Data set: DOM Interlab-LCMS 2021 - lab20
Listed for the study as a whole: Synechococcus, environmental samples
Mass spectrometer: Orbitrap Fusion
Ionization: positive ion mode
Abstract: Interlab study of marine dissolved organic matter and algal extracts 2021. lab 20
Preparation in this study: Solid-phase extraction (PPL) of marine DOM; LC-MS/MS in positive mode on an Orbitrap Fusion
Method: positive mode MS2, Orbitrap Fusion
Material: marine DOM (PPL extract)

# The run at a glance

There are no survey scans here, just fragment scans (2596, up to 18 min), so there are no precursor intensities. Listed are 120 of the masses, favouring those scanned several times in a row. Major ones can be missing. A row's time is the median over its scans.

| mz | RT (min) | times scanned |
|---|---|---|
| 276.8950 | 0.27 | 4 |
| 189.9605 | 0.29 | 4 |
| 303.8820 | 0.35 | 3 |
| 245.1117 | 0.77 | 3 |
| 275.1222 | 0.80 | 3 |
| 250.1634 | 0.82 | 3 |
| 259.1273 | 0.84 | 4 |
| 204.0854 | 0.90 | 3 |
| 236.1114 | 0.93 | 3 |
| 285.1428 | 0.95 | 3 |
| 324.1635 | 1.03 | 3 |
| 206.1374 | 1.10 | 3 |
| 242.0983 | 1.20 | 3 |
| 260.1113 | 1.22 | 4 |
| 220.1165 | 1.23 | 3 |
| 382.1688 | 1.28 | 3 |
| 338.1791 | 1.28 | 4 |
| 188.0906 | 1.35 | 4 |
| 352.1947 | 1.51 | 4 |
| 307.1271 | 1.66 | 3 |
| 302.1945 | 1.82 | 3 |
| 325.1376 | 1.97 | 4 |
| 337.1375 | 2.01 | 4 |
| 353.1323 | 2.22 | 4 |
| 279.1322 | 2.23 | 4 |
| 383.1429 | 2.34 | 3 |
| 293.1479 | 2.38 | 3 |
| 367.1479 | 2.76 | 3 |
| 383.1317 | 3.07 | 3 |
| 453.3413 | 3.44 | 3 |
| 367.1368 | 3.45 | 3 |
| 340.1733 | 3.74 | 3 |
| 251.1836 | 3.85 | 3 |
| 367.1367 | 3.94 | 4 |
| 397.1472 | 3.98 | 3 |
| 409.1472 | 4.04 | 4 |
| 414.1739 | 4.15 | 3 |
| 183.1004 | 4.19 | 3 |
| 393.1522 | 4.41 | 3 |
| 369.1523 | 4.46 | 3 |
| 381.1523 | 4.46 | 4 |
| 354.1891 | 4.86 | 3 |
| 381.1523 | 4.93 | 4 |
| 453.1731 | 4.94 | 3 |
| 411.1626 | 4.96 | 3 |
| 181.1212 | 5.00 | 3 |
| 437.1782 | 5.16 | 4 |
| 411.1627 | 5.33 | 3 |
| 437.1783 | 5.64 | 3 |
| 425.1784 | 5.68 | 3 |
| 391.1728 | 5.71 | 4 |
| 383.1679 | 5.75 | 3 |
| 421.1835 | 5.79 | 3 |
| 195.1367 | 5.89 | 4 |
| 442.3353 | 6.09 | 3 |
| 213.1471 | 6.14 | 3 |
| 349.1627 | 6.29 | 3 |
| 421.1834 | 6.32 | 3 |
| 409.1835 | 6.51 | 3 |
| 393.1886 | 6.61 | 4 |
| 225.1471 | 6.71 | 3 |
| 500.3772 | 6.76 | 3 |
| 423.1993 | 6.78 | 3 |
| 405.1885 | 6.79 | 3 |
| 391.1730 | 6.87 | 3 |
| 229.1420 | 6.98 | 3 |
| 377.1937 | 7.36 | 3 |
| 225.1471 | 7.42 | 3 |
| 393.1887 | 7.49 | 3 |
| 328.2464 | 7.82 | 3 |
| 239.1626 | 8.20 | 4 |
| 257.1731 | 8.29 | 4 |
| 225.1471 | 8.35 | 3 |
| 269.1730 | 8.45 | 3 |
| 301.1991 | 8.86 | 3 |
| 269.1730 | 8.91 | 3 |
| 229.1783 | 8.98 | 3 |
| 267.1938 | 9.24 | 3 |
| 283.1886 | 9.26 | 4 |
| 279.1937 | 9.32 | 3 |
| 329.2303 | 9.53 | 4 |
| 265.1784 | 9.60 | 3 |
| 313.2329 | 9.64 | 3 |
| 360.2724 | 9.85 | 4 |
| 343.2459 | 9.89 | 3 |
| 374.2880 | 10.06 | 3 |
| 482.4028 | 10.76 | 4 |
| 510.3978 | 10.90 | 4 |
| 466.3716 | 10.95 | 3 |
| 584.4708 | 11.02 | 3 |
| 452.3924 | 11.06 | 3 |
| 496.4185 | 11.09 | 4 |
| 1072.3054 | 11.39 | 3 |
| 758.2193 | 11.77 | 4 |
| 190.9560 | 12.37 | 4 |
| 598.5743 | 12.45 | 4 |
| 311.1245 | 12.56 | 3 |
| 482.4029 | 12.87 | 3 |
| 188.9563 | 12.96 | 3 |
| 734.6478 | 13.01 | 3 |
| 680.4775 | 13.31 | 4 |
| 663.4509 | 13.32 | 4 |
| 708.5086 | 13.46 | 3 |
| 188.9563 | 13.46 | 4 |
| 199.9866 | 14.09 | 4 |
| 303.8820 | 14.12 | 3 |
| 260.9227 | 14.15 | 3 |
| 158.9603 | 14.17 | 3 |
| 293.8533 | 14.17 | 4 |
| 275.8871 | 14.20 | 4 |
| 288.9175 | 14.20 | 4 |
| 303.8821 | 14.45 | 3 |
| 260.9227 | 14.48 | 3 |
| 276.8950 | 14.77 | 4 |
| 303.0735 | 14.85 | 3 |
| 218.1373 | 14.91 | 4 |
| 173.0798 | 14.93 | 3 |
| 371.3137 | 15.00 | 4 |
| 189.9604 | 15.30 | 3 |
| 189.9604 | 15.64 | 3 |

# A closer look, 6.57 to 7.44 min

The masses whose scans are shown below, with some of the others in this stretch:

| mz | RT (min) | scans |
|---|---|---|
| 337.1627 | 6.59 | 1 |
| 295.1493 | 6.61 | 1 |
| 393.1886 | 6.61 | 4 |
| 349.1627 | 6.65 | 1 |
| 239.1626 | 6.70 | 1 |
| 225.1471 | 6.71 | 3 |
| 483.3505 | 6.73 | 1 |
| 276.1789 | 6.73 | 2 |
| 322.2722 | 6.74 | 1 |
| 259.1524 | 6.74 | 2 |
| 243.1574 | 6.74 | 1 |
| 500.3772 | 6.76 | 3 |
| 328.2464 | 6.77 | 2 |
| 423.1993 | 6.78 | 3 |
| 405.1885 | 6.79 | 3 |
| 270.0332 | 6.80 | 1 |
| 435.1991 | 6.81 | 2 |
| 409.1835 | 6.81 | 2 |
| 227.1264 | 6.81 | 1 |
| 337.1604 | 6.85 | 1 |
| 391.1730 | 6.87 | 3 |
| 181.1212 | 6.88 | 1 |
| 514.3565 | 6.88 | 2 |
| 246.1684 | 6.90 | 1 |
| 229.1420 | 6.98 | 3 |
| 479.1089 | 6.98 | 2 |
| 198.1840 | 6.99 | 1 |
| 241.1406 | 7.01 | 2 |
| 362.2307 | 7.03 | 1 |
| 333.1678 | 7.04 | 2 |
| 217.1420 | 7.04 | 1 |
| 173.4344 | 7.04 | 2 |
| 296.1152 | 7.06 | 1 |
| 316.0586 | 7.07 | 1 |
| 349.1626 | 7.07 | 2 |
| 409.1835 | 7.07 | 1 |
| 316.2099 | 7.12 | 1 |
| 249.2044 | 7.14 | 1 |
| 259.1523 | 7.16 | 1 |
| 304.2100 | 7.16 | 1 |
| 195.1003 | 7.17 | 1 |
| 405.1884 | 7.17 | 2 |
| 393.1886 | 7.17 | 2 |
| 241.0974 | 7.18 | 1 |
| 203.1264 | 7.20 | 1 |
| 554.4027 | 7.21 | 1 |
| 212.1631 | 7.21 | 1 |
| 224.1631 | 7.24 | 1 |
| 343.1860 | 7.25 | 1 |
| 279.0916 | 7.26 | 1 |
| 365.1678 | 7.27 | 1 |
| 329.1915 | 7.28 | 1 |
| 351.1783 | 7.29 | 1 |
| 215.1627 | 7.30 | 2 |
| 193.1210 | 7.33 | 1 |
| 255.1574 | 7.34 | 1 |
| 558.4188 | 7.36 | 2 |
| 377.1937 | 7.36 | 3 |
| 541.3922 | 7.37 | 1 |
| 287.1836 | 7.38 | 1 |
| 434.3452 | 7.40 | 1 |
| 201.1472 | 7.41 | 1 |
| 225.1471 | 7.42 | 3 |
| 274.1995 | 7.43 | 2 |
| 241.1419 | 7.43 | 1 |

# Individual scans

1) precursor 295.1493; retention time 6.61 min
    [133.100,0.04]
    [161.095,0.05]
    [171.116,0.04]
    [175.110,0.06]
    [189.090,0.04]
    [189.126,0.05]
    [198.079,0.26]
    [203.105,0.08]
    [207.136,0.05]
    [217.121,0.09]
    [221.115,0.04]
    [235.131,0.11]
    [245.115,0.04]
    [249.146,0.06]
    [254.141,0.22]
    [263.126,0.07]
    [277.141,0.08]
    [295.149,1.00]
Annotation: By mass alone: 171.116 C13H15+, 133.100 C10H13+. No confident formula. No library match.

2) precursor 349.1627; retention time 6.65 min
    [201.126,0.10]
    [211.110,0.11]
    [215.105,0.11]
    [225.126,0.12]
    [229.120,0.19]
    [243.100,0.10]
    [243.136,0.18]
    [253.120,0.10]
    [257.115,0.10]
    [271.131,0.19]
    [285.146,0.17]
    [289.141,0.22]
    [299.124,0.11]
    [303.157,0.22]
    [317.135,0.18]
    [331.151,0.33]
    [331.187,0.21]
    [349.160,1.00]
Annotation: Ion formula C19H25O6+; adduct and structure open. Estimated probability 1.00.
Peak assignments:
201.126 = C14H17O+
211.110 = C15H15O+
215.105 = C14H15O2+
225.126 = C16H17O+
229.120 = C15H17O2+
243.100 = C15H15O3+
243.136 = C16H19O2+
253.120 = C17H17O2+
257.115 = C16H17O3+ loss of C3H8O3
271.131 = C17H19O3+ loss of C2H6O3
285.146 = C18H21O3+ loss of CH2O2 + H2O
289.141 = C17H21O4+ loss of C2H4O2
299.124 = C18H19O4+
303.157 = C18H23O4+ loss of CH2O2
317.135 = C18H21O5+ loss of CH4O
331.151 = C19H23O5+ loss of H2O
349.160 = C19H25O6+ (precursor)

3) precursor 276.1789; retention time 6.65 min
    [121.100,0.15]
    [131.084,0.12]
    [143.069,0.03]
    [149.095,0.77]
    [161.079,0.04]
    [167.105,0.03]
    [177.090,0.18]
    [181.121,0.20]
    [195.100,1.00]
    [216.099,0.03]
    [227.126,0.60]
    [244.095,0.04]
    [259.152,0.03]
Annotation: Ion formula C13H26NO5+; adduct and structure open. Estimated probability 1.00.
Peak assignments:
121.100 = C9H13+
131.084 = C10H11+
149.095 = C10H13O+
177.090 = C11H13O2+
181.121 = C11H17O2+
195.100 = C11H15O3+
227.126 = C12H19O4+

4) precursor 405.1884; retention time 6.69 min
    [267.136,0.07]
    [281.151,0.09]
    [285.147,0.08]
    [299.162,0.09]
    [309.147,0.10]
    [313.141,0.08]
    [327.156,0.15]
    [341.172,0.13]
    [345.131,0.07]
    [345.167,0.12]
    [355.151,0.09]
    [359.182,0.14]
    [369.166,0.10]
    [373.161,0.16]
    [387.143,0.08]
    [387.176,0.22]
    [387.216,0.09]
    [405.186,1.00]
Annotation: Likely formula C22H28O7 ([M+H]+, ion C22H29O7+). Estimated probability 0.93.
Peak assignments:
267.136 = C18H19O2+
281.151 = C19H21O2+
285.147 = C18H21O3+
299.162 = C19H23O3+
309.147 = C20H21O3+
313.141 = C19H21O4+ loss of C3H8O3
327.156 = C20H23O4+ loss of C2H6O3
341.172 = C21H25O4+ loss of CH2O2 + H2O
345.131 = C19H21O6+ loss of C3H8O
345.167 = C20H25O5+ loss of C2H4O2
355.151 = C21H23O5+
359.182 = C21H27O5+ loss of CH2O2
369.166 = C22H25O5+ loss of 2 H2O
373.161 = C21H25O6+ loss of CH4O
405.186 = C22H29O7+ (precursor)

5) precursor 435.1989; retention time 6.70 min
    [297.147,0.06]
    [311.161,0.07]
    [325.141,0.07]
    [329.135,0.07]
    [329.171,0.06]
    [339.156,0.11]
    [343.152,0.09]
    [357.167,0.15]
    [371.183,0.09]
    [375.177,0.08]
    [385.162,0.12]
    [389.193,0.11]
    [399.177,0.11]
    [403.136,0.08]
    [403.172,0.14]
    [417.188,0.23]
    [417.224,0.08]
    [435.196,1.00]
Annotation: Ion formula C23H31O8+; adduct and structure open. Estimated probability 0.99.
Peak assignments:
297.147 = C19H21O3+
311.161 = C20H23O3+
325.141 = C20H21O4+
329.135 = C19H21O5+
329.171 = C20H25O4+
339.156 = C21H23O4+
343.152 = C20H23O5+ loss of C3H8O3
357.167 = C21H25O5+ loss of C2H6O3
371.183 = C22H27O5+ loss of CH2O2 + H2O
375.177 = C21H27O6+ loss of C2H4O2
385.162 = C22H25O6+
389.193 = C22H29O6+ loss of CH2O2
399.177 = C23H27O6+ loss of 2 H2O
403.172 = C22H27O7+ loss of CH4O
417.188 = C23H29O7+ loss of H2O
435.196 = C23H31O8+ (precursor)

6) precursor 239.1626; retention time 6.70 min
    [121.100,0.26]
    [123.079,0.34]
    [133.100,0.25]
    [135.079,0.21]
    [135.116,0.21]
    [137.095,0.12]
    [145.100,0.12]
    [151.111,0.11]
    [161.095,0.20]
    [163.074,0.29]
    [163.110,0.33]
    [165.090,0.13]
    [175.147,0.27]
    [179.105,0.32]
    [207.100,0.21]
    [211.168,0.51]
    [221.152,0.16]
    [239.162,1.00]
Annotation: Ion formula C14H23O3+; adduct and structure open. Estimated probability 1.00.
Peak assignments:
121.100 = C9H13+
123.079 = C8H11O+
133.100 = C10H13+
135.079 = C9H11O+
135.116 = C10H15+
137.095 = C9H13O+
145.100 = C11H13+
151.111 = C10H15O+ loss of C4H8O2
161.095 = C11H13O+
163.110 = C11H15O+ loss of C3H8O2
165.090 = C10H13O2+ loss of C4H10O
175.147 = C13H19+ loss of CH2O2 + H2O
179.105 = C11H15O2+ loss of C3H8O
211.168 = C13H23O2+ loss of CO
221.152 = C14H21O2+ loss of H2O
239.162 = C14H23O3+ (precursor)

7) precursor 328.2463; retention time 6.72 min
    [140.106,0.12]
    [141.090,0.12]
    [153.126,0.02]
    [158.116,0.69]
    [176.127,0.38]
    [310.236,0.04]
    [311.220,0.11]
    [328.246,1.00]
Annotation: Ion formula C18H34NO4+; adduct and structure open. Estimated probability 1.00.
Peak assignments:
140.106 = C8H14NO+
141.090 = C8H13O2+
158.116 = C8H16NO2+
176.127 = C8H18NO3+
310.236 = C18H32NO3+ loss of H2O
311.220 = C18H31O4+ loss of NH3
328.246 = C18H34NO4+ (precursor)

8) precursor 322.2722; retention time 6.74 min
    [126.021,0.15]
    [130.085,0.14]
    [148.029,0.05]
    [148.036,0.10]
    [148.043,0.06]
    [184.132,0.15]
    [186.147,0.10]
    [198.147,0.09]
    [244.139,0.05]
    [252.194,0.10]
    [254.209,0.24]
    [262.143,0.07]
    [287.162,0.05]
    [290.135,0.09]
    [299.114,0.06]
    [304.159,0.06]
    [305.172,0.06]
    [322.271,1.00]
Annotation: Ion formula C20H36NO2+; adduct and structure open. A better scan would help confirm this.

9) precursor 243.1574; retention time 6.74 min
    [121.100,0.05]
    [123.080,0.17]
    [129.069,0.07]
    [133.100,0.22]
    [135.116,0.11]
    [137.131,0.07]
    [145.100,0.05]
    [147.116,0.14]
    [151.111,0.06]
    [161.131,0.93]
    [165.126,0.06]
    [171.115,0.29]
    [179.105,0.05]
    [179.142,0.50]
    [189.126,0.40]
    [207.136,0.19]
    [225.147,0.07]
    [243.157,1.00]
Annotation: Likely formula C13H22O4 ([M+H]+, ion C13H23O4+). Estimated probability 0.97.
Peak assignments:
121.100 = C9H13+
123.080 = C8H11O+
129.069 = C10H9+
133.100 = C10H13+
135.116 = C10H15+
137.131 = C10H17+
145.100 = C11H13+
147.116 = C11H15+
151.111 = C10H15O+ loss of C3H8O3
161.131 = C12H17+
165.126 = C11H17O+ loss of C2H6O3
171.115 = C13H15+
179.105 = C11H15O2+
179.142 = C12H19O+ loss of CH2O2 + H2O
189.126 = C13H17O+ loss of 3 H2O
207.136 = C13H19O2+ loss of 2 H2O
225.147 = C13H21O3+ loss of H2O
243.157 = C13H23O4+ (precursor)

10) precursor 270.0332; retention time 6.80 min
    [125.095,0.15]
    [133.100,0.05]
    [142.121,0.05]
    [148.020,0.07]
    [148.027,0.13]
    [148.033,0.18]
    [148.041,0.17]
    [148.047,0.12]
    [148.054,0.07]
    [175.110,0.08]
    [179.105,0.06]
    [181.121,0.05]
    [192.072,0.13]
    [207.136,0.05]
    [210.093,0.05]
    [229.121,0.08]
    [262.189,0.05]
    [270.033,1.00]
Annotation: No confident formula. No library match.

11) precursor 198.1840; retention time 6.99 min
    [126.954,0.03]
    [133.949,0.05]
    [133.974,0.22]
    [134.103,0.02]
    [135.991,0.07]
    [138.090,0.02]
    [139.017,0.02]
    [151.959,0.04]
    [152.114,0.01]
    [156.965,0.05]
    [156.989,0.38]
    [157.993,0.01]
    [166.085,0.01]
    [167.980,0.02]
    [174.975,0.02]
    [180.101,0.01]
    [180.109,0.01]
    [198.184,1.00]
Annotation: Ion formula probably C12H24NO+. This spectrum alone may not be enough to confirm it.

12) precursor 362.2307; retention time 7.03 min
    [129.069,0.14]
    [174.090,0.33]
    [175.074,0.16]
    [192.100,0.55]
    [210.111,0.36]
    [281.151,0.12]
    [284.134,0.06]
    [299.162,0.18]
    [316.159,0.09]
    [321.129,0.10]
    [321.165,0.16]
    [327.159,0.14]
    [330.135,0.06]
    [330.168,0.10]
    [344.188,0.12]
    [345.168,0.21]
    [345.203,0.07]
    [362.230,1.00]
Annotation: Likely formula C21H31NO4 ([M+H]+, ion C21H32NO4+). Estimated probability 0.84.
Peak assignments:
129.069 = C10H9+
174.090 = C11H12NO+
175.074 = C11H11O2+
192.100 = C11H14NO2+
210.111 = C11H16NO3+
281.151 = C19H21O2+
299.162 = C19H23O3+
345.203 = C21H29O4+ loss of NH3
362.230 = C21H32NO4+ (precursor)

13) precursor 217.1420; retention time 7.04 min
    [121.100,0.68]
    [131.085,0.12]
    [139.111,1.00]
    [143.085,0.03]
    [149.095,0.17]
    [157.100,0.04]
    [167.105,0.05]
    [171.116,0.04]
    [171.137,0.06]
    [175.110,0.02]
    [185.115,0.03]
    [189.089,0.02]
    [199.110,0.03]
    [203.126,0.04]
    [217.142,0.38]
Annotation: Likely 10-Methoxy-10-oxodecanoic acid, COC(=O)CCCCCCCCC(=O)O or a close isomer (C11H20O4, [M+H]+). Estimated probability 0.71.
Peak assignments:
121.100 = C9H13+
131.085 = C10H11+
139.111 = C9H15O+ loss of C2H6O3
149.095 = C10H13O+
167.105 = C10H15O2+
171.137 = C10H19O2+ loss of CH2O2
203.126 = C10H19O4+ loss of CH2
217.142 = C11H21O4+ (precursor)

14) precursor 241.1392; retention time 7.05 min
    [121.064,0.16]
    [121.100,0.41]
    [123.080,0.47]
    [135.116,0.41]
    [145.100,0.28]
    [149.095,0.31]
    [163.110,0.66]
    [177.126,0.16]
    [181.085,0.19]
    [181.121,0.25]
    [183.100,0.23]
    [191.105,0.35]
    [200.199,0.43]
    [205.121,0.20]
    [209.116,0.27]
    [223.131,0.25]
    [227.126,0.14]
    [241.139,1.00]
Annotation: No confident formula. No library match.

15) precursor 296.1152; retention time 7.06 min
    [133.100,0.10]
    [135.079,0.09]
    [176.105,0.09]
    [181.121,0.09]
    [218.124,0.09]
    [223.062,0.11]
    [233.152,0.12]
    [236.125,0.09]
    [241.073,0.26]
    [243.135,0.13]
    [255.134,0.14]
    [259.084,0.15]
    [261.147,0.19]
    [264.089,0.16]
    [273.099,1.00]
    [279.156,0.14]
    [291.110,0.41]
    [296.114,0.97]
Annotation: Likely calcium adduct ion: CaC13H22NO4+. Estimated probability 0.50.

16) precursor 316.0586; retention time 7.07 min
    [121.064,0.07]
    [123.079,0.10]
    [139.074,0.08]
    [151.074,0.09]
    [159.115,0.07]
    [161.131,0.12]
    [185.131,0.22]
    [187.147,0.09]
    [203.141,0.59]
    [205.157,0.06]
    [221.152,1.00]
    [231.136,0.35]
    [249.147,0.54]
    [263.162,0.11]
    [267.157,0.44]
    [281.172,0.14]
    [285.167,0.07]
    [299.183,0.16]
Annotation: By mass alone: 151.074 C9H11O2+, 139.074 C8H11O2+, 123.079 C8H11O+, 121.064 C8H9O+. No confident formula. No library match.

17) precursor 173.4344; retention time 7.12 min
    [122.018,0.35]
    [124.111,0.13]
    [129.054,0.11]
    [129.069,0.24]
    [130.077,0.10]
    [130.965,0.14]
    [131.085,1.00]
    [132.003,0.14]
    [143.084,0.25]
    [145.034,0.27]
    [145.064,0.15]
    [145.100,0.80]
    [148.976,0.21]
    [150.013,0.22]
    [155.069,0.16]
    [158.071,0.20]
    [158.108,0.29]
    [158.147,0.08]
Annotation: No confident formula. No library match.

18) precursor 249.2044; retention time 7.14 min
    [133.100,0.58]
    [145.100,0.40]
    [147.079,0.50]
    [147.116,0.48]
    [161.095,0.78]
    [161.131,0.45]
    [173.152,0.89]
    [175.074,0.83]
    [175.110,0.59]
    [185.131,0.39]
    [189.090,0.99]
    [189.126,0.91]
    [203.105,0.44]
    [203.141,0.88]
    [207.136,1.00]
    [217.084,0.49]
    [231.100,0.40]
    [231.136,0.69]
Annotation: Ion formula probably C13H29O4+. This spectrum alone may not be enough to confirm it. Much of the strong signal is not assigned to this ion.

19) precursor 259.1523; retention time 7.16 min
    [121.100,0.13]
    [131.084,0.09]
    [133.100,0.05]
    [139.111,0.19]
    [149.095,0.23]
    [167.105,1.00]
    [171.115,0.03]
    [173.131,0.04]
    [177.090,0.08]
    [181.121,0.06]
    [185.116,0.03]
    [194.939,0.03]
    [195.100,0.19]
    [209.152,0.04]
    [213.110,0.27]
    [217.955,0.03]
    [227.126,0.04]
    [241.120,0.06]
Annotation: Tentatively dimethyl 4-oxoundecanedioate, COC(=O)CCCCCCC(=O)CCC(=O)OC or a related isomer (C13H22O5, [M+H]+). Estimated probability 0.50.
Peak assignments:
121.100 = C9H13+
131.084 = C10H11+
133.100 = C10H13+
139.111 = C9H15O+
149.095 = C10H13O+
167.105 = C10H15O2+ loss of C3H8O3
177.090 = C11H13O2+
181.121 = C11H17O2+ loss of C2H6O3
195.100 = C11H15O3+
213.110 = C11H17O4+ loss of C2H6O
227.126 = C12H19O4+ loss of CH4O
Chance of each structure for C13H22O5 [M+H]+:
dimethyl 4-oxoundecanedioate, COC(=O)CCCCCCC(=O)CCC(=O)OC: 0.14
not listed: 0.86

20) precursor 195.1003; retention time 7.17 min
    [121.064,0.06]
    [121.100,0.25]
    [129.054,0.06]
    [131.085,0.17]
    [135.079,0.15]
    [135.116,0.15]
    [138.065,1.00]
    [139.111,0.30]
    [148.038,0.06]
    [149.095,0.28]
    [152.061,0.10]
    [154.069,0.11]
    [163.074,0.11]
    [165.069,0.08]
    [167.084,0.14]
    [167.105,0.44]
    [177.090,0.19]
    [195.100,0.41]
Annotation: Likely formula C11H14O3 ([M+H]+, ion C11H15O3+). Estimated probability 0.85.
Peak assignments:
121.064 = C8H9O+ loss of C3H6O2
121.100 = C9H13+ loss of C2H2O3
129.054 = C6H9O3+ loss of C5H6
131.085 = C10H11+ loss of CH2O2 + H2O
135.079 = C9H11O+ loss of C2H4O2
139.111 = C9H15O+ loss of C2O2
149.095 = C10H13O+ loss of CH2O2
163.074 = C10H11O2+ loss of CH4O
167.105 = C10H15O2+ loss of CO
177.090 = C11H13O2+ loss of H2O
195.100 = C11H15O3+ (precursor)

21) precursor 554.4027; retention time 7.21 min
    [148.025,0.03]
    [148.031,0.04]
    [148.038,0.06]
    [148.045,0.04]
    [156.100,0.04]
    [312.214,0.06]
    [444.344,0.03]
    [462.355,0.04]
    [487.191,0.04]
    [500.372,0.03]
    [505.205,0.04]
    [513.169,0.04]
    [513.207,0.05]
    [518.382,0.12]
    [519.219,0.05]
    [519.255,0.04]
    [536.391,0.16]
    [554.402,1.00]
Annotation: Ion formula probably C31H56NO7+. A better scan would help confirm this.

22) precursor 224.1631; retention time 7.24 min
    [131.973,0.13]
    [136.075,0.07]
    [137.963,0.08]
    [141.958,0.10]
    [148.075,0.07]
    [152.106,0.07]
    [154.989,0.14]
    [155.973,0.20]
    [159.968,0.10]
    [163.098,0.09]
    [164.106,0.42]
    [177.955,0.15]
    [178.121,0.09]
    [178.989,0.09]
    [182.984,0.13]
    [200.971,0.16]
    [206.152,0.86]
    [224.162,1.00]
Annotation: Ion formula probably C13H22NO2+. This ion alone may not settle the call. Estimated probability 0.68.
Peak assignments:
152.106 = C9H14NO+ loss of C4H8O
163.098 = C10H13NO+•
164.106 = C10H14NO+ loss of C3H8O
178.121 = C11H16NO+ loss of C2H6O
206.152 = C13H20NO+ loss of H2O
224.162 = C13H22NO2+ (precursor)

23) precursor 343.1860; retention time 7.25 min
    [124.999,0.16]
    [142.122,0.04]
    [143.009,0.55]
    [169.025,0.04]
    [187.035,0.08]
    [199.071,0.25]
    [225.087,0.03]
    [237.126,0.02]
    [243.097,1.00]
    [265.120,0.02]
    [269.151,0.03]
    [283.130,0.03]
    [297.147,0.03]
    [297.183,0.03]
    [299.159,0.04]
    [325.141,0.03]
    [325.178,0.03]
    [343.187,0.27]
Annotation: Tentatively bis(2-butoxyethyl) 2-hydroxyethyl phosphate, CCCCOCCOP(=O)(OCCO)OCCOCCCC or a related isomer (C14H31O7P, [M+H]+). Estimated probability 0.51.
Peak assignments:
124.999 = C2H6O4P+
143.009 = C2H8O5P+
187.035 = C4H12O6P+
199.071 = C6H16O5P+
243.097 = C8H20O6P+
299.159 = C12H28O6P+ loss of C2H4O
343.187 = C14H32O7P+ (precursor)
Chance of each structure for C14H31O7P [M+H]+:
bis(2-butoxyethyl) 2-hydroxyethyl phosphate, CCCCOCCOP(=O)(OCCO)OCCOCCCC: 0.16
not listed: 0.84

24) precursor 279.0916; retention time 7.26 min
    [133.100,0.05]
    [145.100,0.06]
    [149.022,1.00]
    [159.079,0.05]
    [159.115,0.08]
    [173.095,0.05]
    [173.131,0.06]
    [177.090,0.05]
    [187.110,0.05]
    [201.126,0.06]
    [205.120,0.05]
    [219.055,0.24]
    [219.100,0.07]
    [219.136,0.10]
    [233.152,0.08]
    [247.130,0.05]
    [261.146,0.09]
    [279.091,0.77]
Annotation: Ion formula probably C18H16OP+. This spectrum alone may not be enough to confirm it. Much of the strong signal is not assigned to this ion.

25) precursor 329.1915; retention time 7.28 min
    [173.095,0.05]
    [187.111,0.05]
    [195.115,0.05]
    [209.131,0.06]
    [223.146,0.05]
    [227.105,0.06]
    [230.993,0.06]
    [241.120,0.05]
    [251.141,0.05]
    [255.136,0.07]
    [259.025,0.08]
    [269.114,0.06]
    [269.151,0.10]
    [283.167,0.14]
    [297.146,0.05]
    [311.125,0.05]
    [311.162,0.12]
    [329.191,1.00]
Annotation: No confident formula. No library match.

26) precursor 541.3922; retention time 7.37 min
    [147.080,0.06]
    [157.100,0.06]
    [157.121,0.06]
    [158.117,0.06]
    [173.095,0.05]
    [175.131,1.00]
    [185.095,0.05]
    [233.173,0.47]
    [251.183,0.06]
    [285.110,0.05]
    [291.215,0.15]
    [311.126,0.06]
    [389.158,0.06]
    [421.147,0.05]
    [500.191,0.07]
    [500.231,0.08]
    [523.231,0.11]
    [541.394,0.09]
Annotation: [M+H]+ of C27H56O10, probably PPG (9), CC(O)COC(C)COC(C)COC(C)COC(C)COC(C)COC(C)COC(C)COC(C)CO. Estimated probability 0.83.
Peak assignments:
147.080 = C10H11O+
157.100 = C12H13+
157.121 = C9H17O2+
173.095 = C12H13O+
175.131 = C9H19O3+
185.095 = C13H13O+
233.173 = C12H25O4+
251.183 = C12H27O5+
541.394 = C27H57O10+ (precursor)
Chance of each structure for C27H56O10 [M+H]+:
PPG (9), CC(O)COC(C)COC(C)COC(C)COC(C)COC(C)COC(C)COC(C)COC(C)CO: 0.83
not listed: 0.17

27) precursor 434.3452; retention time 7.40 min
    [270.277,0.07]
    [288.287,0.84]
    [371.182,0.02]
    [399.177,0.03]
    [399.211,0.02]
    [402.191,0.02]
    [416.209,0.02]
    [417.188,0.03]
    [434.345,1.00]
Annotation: Precursor loses C6H10O4 to 288.287. Formula candidates: C23H48NO6+, score 0.57. Assuming C23H48NO6+: assigned ions: 288.287 C17H38NO2+, 270.277 C17H36NO+. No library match.

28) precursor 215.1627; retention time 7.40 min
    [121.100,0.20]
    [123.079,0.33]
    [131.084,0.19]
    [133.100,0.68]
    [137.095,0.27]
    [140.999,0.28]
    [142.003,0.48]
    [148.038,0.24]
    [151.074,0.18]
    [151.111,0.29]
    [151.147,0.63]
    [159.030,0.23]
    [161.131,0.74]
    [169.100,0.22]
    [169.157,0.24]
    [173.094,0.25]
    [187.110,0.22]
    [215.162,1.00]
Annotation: Ion formula probably C12H23O3+. This spectrum alone may not be enough to confirm it.

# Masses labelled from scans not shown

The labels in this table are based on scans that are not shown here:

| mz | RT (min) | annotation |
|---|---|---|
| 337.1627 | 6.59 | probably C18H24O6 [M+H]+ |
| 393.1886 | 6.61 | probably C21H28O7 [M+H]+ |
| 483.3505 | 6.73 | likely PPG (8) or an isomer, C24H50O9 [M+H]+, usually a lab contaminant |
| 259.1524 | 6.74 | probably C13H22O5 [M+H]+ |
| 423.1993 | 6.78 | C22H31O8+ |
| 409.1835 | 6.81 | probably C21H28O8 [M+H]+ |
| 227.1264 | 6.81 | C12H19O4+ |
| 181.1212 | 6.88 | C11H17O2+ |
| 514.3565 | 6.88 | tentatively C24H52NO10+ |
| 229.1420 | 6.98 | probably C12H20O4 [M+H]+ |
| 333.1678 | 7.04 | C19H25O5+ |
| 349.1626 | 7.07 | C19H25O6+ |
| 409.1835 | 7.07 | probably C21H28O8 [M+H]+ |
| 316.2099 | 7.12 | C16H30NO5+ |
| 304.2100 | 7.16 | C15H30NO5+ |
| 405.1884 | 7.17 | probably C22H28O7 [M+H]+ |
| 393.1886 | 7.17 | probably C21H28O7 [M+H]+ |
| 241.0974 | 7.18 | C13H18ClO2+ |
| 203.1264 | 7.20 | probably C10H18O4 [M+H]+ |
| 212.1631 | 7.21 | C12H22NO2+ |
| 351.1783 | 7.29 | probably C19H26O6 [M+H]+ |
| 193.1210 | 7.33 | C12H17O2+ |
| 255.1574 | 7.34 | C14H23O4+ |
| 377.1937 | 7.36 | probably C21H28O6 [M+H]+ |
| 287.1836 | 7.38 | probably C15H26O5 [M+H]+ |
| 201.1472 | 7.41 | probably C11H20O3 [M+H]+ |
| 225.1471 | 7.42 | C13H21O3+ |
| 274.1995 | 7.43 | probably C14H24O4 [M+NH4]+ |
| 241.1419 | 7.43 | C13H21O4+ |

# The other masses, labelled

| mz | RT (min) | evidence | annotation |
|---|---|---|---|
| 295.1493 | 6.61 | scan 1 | not assigned |
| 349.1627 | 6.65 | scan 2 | C19H25O6+ |
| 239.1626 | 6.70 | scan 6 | C14H23O3+ |
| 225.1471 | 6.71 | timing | probably [M+H-H2O]+ of the molecule that gives 243.1574 (C13H22O4) |
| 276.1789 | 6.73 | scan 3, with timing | probably [M+NH4]+ of the molecule that gives 259.1524 (C13H22O5) |
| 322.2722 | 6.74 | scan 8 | probably C20H36NO2+ |
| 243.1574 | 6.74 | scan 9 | probably C13H22O4 [M+H]+ |
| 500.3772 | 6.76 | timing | probably [M+NH4]+ of the molecule that gives 483.3505 (likely PPG (8) or an isomer), usually a lab contaminant |
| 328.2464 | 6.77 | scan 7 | C18H34NO4+ |
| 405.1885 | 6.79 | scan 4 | probably C22H28O7 [M+H]+ |
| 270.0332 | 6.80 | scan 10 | not assigned |
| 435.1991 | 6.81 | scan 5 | C23H31O8+ |
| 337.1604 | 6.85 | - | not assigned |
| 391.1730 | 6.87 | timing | probably [M+H-H2O]+ of the molecule that gives 409.1835 (C21H28O8) |
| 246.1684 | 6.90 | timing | probably [M+NH4]+ of the molecule that gives 229.1420 (C12H20O4) |
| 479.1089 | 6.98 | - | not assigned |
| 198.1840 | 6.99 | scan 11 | tentatively C12H24NO+ |
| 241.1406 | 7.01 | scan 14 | not assigned |
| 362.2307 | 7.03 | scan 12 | probably C21H31NO4 [M+H]+ |
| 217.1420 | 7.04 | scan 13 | likely 10-Methoxy-10-oxodecanoic acid or an isomer, C11H20O4 [M+H]+, usually a lab contaminant |
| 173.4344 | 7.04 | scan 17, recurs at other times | not assigned (perhaps background, or a peak's tail) |
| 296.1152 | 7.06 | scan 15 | probably a calcium adduct ion |
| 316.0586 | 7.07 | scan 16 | not assigned |
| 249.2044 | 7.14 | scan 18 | tentatively C13H29O4+ (the spectrum may be mixed) |
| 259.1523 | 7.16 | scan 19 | tentatively dimethyl 4-oxoundecanedioate or an isomer, C13H22O5 [M+H]+ |
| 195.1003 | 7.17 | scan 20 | probably C11H14O3 [M+H]+ |
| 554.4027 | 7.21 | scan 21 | tentatively C31H56NO7+ |
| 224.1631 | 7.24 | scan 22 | tentatively C13H22NO2+ |
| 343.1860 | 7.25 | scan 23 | tentatively bis(2-butoxyethyl) 2-hydroxyethyl phosphate or an isomer, C14H31O7P [M+H]+, usually a lab contaminant |
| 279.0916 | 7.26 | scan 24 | tentatively C18H16OP+ (the spectrum may be mixed) |
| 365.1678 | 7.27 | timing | probably [M+Na]+ of the molecule that gives 343.1860 (tentatively bis(2-butoxyethyl) 2-hydroxyethyl phosphate or an isomer), usually a lab contaminant |
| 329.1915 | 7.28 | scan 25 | not assigned |
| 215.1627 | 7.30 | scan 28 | tentatively C12H23O3+ |
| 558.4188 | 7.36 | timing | probably [M+NH4]+ of the molecule that gives 541.3922 (likely PPG (9)), usually a lab contaminant |
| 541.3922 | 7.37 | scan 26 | likely PPG (9), C27H56O10 [M+H]+, usually a lab contaminant |
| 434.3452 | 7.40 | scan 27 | not assigned |

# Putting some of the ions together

- At 6.73 min, 2 masses probably come from one molecule, likely PPG (8) or an isomer (C24H50O9), usually a lab contaminant: 483.3505 [M+H]+ and 500.3772 [M+NH4]+.
- At 6.74 min, 2 masses probably come from one molecule, C13H22O5: 259.1524 [M+H]+ and 276.1789 [M+NH4]+.
- At 6.74 min, 2 masses probably come from one molecule, C13H22O4: 243.1574 [M+H]+ and 225.1471 [M+H-H2O]+.
- At 6.81 min, 2 masses probably come from one molecule, C21H28O8: 409.1835 [M+H]+ and 391.1730 [M+H-H2O]+.
- At 6.98 min, 2 masses probably come from one molecule, C12H20O4: 229.1420 [M+H]+ and 246.1684 [M+NH4]+.
- At 7.25 min, 2 masses probably come from one molecule, tentatively bis(2-butoxyethyl) 2-hydroxyethyl phosphate or an isomer (C14H31O7P), usually a lab contaminant: 343.1860 [M+H]+ and 365.1678 [M+Na]+.
- At 7.37 min, 2 masses probably come from one molecule, likely PPG (9) (C27H56O10), usually a lab contaminant: 541.3922 [M+H]+ and 558.4188 [M+NH4]+.